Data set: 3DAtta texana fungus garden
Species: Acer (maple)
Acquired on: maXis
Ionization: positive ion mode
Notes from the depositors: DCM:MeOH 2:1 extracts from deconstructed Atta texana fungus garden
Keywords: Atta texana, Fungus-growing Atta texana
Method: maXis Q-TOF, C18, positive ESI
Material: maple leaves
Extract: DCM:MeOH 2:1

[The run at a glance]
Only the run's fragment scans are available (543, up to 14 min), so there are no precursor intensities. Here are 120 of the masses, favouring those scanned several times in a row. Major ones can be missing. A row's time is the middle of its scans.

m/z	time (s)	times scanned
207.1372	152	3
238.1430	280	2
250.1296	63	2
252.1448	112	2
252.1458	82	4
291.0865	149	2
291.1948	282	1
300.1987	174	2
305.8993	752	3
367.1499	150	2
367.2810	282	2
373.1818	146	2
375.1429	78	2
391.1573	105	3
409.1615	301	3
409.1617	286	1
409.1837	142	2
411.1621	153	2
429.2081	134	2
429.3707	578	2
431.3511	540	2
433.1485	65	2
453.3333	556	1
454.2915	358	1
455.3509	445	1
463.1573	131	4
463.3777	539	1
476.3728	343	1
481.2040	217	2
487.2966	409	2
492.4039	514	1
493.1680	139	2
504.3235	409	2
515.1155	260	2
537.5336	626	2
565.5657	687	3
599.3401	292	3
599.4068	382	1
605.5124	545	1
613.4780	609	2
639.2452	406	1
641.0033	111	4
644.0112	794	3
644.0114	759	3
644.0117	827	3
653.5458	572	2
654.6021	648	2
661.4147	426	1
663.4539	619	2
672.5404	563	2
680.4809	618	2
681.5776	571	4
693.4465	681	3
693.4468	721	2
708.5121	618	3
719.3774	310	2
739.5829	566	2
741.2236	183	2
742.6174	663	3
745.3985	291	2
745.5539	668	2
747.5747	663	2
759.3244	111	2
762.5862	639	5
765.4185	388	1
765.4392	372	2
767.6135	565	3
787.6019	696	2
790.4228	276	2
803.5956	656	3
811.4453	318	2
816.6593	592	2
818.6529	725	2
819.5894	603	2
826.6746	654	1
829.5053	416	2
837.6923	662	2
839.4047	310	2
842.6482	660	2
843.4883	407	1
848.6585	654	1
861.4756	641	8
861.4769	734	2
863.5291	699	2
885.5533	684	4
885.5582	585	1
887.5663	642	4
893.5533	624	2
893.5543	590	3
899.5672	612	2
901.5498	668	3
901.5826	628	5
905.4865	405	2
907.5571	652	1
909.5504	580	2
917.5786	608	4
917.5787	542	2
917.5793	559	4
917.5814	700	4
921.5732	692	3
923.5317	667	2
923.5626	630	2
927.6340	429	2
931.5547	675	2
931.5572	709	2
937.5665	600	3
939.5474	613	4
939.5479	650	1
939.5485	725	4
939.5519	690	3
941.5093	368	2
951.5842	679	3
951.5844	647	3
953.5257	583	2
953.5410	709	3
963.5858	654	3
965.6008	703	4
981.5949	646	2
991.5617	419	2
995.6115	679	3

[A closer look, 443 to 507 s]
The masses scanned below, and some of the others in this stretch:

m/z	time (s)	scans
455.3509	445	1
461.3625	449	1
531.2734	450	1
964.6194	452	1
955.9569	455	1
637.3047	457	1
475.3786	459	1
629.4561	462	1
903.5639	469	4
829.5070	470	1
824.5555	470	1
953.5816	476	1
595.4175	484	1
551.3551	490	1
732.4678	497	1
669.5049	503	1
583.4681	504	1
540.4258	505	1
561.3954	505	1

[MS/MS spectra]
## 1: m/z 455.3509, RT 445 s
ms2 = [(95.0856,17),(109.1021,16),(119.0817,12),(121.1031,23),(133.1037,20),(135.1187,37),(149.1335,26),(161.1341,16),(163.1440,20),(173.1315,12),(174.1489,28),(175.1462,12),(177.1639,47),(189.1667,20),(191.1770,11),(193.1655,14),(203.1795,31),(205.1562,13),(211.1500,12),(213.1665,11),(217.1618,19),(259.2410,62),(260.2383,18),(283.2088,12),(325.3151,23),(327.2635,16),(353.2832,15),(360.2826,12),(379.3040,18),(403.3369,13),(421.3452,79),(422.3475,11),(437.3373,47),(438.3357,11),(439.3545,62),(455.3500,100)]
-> The ion is C30H47O3+.

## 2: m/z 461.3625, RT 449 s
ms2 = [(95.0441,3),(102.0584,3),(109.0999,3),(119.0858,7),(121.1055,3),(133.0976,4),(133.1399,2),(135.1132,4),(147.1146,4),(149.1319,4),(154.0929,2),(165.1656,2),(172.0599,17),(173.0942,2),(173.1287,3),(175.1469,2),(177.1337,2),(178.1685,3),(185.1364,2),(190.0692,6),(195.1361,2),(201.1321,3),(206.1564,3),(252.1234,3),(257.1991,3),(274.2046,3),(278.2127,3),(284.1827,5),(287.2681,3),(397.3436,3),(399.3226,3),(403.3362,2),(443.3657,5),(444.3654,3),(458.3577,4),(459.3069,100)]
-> Ion formula probably C29H49O4+. Much of the strong signal is not assigned to this ion.

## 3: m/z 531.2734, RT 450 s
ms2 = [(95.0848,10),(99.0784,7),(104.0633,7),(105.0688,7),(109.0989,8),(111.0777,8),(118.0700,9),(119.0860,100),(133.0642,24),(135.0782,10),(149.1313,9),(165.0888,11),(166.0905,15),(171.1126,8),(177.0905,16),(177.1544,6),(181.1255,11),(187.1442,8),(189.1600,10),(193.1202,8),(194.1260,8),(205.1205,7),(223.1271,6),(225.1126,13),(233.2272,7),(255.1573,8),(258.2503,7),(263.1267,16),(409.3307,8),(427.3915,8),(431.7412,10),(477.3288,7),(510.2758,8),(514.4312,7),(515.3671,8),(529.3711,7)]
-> Fragments with one fitting formula: 119.0860 C9H11+, 95.0848 C7H11+. Formula: undetermined. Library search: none.

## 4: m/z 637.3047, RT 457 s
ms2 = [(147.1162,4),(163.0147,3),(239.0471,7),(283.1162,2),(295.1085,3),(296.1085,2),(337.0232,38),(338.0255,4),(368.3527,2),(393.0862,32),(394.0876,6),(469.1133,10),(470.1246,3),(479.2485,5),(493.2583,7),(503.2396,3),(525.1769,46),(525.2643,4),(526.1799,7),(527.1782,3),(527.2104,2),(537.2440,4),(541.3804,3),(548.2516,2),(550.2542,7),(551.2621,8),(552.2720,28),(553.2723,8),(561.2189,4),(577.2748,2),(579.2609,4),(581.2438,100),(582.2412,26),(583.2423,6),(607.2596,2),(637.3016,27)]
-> Ion formula probably C33H51O8P2+.
Peak formulas, by exact mass:
- 147.1162: C11H15+
- 239.0471: C11H12O4P+
- 337.0232: C11H15O8P2+
- 393.0862: C15H23O8P2+
- 479.2485: C26H41O4P2+
- 525.1769: C25H35O8P2+
- 579.2609: C30H45O7P2+ (C3H6O lost)
- 581.2438: C29H43O8P2+ (C4H8 lost)
- 637.3016: C33H51O8P2+ precursor
Possible structures for C33H50O8P2 [M+H]+ (probability):
- CC(C)(C)c1ccc(OP2(=O)OCC3(CO2)COP(=O)(Oc2ccc(C(C)(C)C)cc2C(C)(C)C)OC3)c(C(C)(C)C)c1, p=0.47
- other, p=0.53

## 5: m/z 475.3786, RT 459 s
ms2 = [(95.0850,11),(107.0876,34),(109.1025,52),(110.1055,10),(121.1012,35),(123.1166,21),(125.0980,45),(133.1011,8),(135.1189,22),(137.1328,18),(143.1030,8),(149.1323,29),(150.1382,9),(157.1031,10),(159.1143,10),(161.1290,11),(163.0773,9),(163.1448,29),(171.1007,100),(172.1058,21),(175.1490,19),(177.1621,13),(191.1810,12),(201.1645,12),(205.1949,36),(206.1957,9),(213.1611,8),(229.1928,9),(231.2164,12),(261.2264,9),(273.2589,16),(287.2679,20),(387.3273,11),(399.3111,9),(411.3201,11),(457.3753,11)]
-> Ion formula probably C30H51O4+.
Peak formulas, by exact mass:
- 95.0850: C7H11+
- 121.1012: C9H13+
- 123.1166: C9H15+
- 133.1011: C10H13+
- 137.1328: C10H17+
- 149.1323: C11H17+
- 171.1007: C9H15O3+
- 175.1490: C13H19+
- 201.1645: C15H21+
- 205.1949: C15H25+
- 273.2589: C20H33+
- 387.3273: C26H43O2+ (C4H8O2 lost)
Possible structures for C30H50O4 [M+H]+ (probability):
- eichlerianic acid, C=C(C)C1CCC2(C)C(CCC3C(C4(C)CCC(C(C)(C)O)O4)CCC32C)C1(C)CCC(=O)O, p=0.20
- 20S,24S-epoxy-25-hydroxy-A-homo-4-oxadammaran-3-one, CC(C)(O)C1CCC(C)(C2CCC3(C)C2CCC2C4(C)CCC(=O)OC(C)(C)C4CCC23C)O1, p=0.04
- other, p=0.76

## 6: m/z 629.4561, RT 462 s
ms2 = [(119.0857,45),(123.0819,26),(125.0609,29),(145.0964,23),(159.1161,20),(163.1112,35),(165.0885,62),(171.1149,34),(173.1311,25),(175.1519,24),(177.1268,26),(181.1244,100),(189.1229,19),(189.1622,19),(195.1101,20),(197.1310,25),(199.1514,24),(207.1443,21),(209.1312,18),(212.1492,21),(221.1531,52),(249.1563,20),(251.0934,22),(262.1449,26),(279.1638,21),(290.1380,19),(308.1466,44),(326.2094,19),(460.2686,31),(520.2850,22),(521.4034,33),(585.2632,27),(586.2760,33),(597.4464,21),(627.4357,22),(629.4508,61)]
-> The ion is C42H61O4+. A better scan would help confirm this. Much of the strong signal is not assigned to this ion.

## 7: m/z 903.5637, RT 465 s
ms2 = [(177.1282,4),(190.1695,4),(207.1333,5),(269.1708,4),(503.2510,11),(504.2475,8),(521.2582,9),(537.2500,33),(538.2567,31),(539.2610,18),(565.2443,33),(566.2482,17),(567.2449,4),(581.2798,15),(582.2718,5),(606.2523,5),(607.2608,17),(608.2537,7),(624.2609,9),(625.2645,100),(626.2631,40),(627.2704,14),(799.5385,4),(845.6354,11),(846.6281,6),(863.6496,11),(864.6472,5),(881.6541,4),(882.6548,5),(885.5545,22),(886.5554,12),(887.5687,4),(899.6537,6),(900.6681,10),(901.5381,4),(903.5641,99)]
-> Ion formula probably C55H75N4O7+. This spectrum alone may not be enough to confirm it.
Peak formulas, by exact mass:
- 177.1282: C12H17O+
- 207.1333: C8H19N2O4+
- 504.2475: C29H34N3O5+
- 537.2500: C32H33N4O4+
- 565.2443: C33H33N4O5+
- 566.2482: C33H34N4O5+•
- 567.2449: C34H35N2O6+
- 581.2798: C36H39NO6+•
- 625.2645: C35H37N4O7+
- 885.5545: C55H73N4O6+ (H2O lost)
- 886.5554: C55H74N4O6+•
- 903.5641: C55H75N4O7+ precursor
Possible structures for C55H74N4O7 [M+H]+ (probability):
- C=Cc1c(C)c2cc3nc(c4c5nc(cc6[nH]c(cc1[nH]2)c(C)c6CC)C(C)=C5C(=O)OC4(O)C(=O)OC)C(CCC(=O)OCC=C(C)CCCC(C)CCCC(C)CCCC(C)C)C3C, p=0.10
- other, p=0.90

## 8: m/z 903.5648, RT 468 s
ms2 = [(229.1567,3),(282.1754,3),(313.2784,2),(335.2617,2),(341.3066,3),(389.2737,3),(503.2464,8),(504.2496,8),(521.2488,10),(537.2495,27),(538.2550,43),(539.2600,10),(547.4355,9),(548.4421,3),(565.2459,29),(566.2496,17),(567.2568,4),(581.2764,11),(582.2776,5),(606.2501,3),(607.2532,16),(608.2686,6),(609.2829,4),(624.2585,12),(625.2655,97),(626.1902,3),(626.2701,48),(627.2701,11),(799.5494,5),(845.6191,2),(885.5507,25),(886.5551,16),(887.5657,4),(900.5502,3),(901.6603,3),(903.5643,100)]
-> Ion formula probably C55H75N4O7+. This spectrum alone may not be enough to confirm it.
Peak formulas, by exact mass:
- 521.2488: C29H35N3O6+•
- 537.2495: C32H33N4O4+
- 565.2459: C33H33N4O5+
- 566.2496: C35H36NO6+
- 581.2764: C34H37N4O5+
- 607.2532: C35H35N4O6+
- 609.2829: C38H41O7+
- 624.2585: C35H36N4O7+•
- 625.2655: C35H37N4O7+
- 626.2701: C35H38N4O7+•
- 885.5507: C55H73N4O6+ (H2O lost)
- 886.5551: C55H74N4O6+•

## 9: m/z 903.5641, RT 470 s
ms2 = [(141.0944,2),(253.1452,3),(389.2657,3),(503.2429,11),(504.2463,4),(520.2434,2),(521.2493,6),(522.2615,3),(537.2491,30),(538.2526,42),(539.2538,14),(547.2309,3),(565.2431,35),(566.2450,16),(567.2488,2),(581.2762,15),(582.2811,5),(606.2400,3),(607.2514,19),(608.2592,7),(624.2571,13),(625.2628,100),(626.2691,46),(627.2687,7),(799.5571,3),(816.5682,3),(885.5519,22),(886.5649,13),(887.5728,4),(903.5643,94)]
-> Ion formula probably C55H75N4O7+. This spectrum alone may not be enough to confirm it.
Peak formulas, by exact mass:
- 521.2493: C31H37O7+
- 537.2491: C32H33N4O4+
- 538.2526: C29H36N3O7+
- 565.2431: C33H33N4O5+
- 581.2762: C34H37N4O5+
- 607.2514: C35H35N4O6+
- 624.2571: C35H36N4O7+•
- 625.2628: C35H37N4O7+
- 885.5519: C55H73N4O6+ (H2O lost)
- 903.5643: C55H75N4O7+ precursor
Possible structures for C55H74N4O7 [M+H]+ (probability):
- C=Cc1c(C)c2cc3nc(c4c5nc(cc6[nH]c(cc1[nH]2)c(C)c6CC)C(C)=C5C(=O)OC4(O)C(=O)OC)C(CCC(=O)OCC=C(C)CCCC(C)CCCC(C)CCCC(C)C)C3C, p=0.10
- other, p=0.90

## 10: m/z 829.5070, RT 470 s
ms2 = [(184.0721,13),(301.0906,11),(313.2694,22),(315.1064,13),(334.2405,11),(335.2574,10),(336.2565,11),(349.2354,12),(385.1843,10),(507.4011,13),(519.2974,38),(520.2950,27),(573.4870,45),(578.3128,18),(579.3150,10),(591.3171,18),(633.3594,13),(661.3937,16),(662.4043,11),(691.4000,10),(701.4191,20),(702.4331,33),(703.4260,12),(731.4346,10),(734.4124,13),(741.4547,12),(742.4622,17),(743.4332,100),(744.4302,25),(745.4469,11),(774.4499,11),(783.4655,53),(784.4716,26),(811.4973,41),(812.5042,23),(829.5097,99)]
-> Neutral losses: H2O to 811.4973, C2H6O to 783.4655. Formula: undetermined. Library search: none.

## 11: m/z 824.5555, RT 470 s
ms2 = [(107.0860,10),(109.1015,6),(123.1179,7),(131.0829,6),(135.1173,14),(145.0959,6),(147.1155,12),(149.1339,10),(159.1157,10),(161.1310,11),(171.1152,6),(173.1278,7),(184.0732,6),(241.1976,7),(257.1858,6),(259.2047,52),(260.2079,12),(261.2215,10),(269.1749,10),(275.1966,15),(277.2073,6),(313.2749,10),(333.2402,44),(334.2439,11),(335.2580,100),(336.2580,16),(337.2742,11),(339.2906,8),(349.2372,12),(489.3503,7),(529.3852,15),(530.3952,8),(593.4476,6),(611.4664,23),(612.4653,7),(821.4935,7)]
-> Fragments with one fitting formula: 145.0959 C6H13N2O2+, 135.1173 C10H15+, 109.1015 C8H13+, 107.0860 C8H11+. Formula: undetermined. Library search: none.

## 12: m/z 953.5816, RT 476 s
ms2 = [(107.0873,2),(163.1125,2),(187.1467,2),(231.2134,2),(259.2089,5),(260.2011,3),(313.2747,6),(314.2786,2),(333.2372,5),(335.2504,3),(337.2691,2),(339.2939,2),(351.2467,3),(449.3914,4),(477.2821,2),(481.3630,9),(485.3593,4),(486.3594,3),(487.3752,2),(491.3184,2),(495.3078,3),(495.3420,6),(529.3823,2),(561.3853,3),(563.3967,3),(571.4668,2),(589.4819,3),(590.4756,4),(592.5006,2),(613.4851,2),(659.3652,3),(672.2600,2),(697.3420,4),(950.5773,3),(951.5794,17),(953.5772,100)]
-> Fragments with one fitting formula: 163.1125 C11H15O+. Formula: undetermined. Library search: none.

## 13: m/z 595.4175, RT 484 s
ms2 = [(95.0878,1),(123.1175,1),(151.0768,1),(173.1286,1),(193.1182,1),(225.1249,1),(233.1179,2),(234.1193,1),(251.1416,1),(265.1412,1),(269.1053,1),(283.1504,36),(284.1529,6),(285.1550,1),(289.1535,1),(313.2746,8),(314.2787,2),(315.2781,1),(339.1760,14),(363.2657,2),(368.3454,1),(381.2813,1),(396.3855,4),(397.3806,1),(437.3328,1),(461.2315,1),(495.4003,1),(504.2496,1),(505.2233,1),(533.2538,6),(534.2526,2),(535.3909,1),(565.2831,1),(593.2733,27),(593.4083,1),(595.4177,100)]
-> C32H60NaO8+; most likely C32H60O8 as [M+Na]+. No structure assigned.
Peak formulas, by exact mass:
- 233.1179: C14H17O3+
- 283.1504: C13H24NaO5+
- 313.2746: C19H37O3+
- 339.1760: C16H28NaO6+
- 595.4177: C32H60NaO8+ precursor

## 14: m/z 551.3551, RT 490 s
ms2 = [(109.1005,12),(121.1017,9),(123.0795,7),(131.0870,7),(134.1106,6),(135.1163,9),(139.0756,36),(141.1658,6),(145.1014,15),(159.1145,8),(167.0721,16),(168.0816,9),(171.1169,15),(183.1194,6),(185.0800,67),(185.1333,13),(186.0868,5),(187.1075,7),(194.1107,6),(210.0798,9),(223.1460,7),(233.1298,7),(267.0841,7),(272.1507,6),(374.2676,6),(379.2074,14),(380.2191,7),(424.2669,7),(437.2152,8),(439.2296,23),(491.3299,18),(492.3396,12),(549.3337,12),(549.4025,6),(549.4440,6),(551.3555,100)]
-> Fragments with one fitting formula: 171.1169 C13H15+, 145.1014 C11H13+, 135.1163 C10H15+, 121.1017 C9H13+, 109.1005 C8H13+. Formula: undetermined. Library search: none.

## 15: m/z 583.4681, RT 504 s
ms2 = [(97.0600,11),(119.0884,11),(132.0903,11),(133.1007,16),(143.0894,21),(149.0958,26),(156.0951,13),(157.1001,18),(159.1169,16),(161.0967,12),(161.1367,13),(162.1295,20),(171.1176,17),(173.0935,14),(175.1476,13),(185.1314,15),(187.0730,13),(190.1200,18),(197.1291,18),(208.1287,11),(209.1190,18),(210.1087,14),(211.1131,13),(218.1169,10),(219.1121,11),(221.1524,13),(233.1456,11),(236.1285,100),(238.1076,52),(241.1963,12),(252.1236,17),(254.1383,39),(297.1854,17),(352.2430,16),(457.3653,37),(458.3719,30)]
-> Fragments with one fitting formula: 171.1176 C13H15+, 159.1169 C12H15+, 133.1007 C10H13+. Ranked ion formulas (unconfirmed): C33H63N2O6+ 0.13. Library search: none.

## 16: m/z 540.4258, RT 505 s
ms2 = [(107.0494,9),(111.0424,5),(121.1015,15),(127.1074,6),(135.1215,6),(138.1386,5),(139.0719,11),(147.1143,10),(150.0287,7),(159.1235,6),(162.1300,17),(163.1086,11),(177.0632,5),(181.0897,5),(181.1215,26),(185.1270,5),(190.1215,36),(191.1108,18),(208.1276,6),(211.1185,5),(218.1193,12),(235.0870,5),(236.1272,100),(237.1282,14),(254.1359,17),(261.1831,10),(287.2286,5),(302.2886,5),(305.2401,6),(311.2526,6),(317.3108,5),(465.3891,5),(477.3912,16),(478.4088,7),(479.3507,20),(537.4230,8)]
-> Ion formula probably C31H58NO6+.
Peak formulas, by exact mass:
- 107.0494: C7H7O+
- 121.1015: C9H13+
- 181.1215: C11H17O2+
- 190.1215: C12H16NO+
- 211.1185: C8H19O6+
- 236.1272: C13H18NO3+
- 261.1831: C17H25O2+
- 477.3912: C30H53O4+ (CH5NO2 lost)

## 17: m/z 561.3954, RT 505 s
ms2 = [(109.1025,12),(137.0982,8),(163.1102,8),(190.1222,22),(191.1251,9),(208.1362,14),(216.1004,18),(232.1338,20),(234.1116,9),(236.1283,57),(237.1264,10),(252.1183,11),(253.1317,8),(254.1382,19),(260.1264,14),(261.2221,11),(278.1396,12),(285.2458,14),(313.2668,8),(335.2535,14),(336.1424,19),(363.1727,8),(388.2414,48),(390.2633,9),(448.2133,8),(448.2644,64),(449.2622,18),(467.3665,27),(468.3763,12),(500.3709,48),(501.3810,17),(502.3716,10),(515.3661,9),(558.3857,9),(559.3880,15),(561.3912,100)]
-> Formula: undetermined. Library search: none.

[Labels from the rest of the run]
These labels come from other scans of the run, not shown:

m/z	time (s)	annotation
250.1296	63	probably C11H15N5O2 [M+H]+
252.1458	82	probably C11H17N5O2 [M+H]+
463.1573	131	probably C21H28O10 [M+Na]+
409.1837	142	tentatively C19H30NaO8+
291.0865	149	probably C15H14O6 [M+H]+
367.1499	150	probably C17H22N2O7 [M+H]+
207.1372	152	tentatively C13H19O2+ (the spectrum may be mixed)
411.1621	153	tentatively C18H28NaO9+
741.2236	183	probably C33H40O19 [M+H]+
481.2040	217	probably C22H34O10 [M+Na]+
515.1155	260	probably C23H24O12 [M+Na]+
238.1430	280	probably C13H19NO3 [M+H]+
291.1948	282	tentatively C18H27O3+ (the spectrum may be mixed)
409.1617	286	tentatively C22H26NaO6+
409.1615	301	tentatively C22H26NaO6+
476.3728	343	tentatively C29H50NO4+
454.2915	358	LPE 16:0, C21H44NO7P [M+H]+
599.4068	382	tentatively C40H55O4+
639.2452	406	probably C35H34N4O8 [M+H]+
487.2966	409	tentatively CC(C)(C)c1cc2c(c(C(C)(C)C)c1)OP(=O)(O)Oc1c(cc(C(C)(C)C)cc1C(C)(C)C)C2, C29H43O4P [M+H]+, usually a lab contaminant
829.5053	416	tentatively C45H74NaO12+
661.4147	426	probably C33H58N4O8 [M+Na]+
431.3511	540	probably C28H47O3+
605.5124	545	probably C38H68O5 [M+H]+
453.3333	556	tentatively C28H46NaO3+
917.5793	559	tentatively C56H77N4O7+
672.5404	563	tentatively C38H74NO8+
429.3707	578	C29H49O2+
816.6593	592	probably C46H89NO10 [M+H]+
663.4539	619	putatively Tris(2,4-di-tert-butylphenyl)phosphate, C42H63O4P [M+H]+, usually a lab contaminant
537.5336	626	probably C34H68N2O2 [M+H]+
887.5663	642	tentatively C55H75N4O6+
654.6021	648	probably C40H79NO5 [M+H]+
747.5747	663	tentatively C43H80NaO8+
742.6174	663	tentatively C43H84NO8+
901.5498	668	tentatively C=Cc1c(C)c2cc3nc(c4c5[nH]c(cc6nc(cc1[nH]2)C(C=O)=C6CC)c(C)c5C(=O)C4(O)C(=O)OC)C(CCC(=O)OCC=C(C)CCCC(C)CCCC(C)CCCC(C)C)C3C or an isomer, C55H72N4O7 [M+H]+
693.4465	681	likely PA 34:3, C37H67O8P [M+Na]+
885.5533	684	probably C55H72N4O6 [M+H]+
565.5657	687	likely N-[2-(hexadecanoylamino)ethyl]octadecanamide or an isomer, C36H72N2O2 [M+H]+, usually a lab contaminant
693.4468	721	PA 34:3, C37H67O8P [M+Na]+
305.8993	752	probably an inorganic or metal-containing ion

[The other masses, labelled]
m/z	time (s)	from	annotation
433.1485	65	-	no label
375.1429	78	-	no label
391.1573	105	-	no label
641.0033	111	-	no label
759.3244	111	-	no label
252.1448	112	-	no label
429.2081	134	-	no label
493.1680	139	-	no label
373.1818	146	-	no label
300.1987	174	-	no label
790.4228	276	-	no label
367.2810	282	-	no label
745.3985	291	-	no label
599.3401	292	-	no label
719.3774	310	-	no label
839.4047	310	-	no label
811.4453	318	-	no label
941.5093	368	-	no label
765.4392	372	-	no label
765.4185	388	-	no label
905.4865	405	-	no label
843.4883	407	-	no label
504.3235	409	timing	probably [M+NH4]+ of the molecule that gives 487.2966 (C29H43O4P), usually a lab contaminant
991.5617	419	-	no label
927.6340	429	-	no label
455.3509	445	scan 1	probably C30H47O3+
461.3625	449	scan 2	tentatively C29H49O4+ (the spectrum may be mixed)
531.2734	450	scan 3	no label
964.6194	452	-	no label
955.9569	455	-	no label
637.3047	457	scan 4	tentatively C33H51O8P2+
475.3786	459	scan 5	tentatively C30H51O4+
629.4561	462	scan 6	probably C42H61O4+ (the spectrum may be mixed)
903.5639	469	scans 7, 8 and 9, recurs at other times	tentatively C55H75N4O7+ (perhaps background, or a peak's tail)
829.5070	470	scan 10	no label
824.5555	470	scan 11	no label
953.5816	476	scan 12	no label
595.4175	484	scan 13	probably C32H60O8 [M+Na]+
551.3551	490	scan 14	no label
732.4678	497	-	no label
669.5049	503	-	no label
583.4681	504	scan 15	no label
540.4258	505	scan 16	tentatively C31H58NO6+
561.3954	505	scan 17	no label
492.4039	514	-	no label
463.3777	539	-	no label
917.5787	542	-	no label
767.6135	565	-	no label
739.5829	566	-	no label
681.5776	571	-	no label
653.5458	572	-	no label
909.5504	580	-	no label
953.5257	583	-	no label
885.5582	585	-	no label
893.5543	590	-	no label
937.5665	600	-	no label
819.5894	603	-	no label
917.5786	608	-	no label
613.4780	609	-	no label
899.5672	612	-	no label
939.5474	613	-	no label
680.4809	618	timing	probably [M+NH4]+ of the molecule that gives 663.4539 (putatively Tris(2,4-di-tert-butylphenyl)phosphate), usually a lab contaminant
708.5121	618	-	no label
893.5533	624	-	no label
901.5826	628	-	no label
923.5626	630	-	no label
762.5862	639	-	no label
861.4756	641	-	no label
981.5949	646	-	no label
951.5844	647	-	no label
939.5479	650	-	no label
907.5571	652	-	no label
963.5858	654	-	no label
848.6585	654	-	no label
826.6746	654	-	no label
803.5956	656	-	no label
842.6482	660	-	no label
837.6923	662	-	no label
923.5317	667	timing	probably [M+Na]+ of the molecule that gives 901.5498 (C55H72N4O7)
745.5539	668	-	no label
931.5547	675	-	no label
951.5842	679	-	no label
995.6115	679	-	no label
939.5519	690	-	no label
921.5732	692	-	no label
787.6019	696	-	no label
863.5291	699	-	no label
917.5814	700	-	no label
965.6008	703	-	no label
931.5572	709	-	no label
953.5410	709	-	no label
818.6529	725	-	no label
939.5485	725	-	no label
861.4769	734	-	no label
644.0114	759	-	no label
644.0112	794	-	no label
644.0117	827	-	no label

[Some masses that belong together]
- At 409 s, 2 masses probably come from one molecule, tentatively CC(C)(C)c1cc2c(c(C(C)(C)C)c1)OP(=O)(O)Oc1c(cc(C(C)(C)C)cc1C(C)(C)C)C2 (C29H43O4P), usually a lab contaminant: 487.2966 [M+H]+ and 504.3235 [M+NH4]+.
- At 619 s, 2 masses probably come from one molecule, putatively Tris(2,4-di-tert-butylphenyl)phosphate (C42H63O4P), usually a lab contaminant: 663.4539 [M+H]+ and 680.4809 [M+NH4]+.
- At 668 s, 2 masses probably come from one molecule, tentatively C=Cc1c(C)c2cc3nc(c4c5[nH]c(cc6nc(cc1[nH]2)C(C=O)=C6CC)c(C)c5C(=O)C4(O)C(=O)OC)C(CCC(=O)OCC=C(C)CCCC(C)CCCC(C)CCCC(C)C)C3C or an isomer (C55H72N4O7): 901.5498 [M+H]+ and 923.5317 [M+Na]+.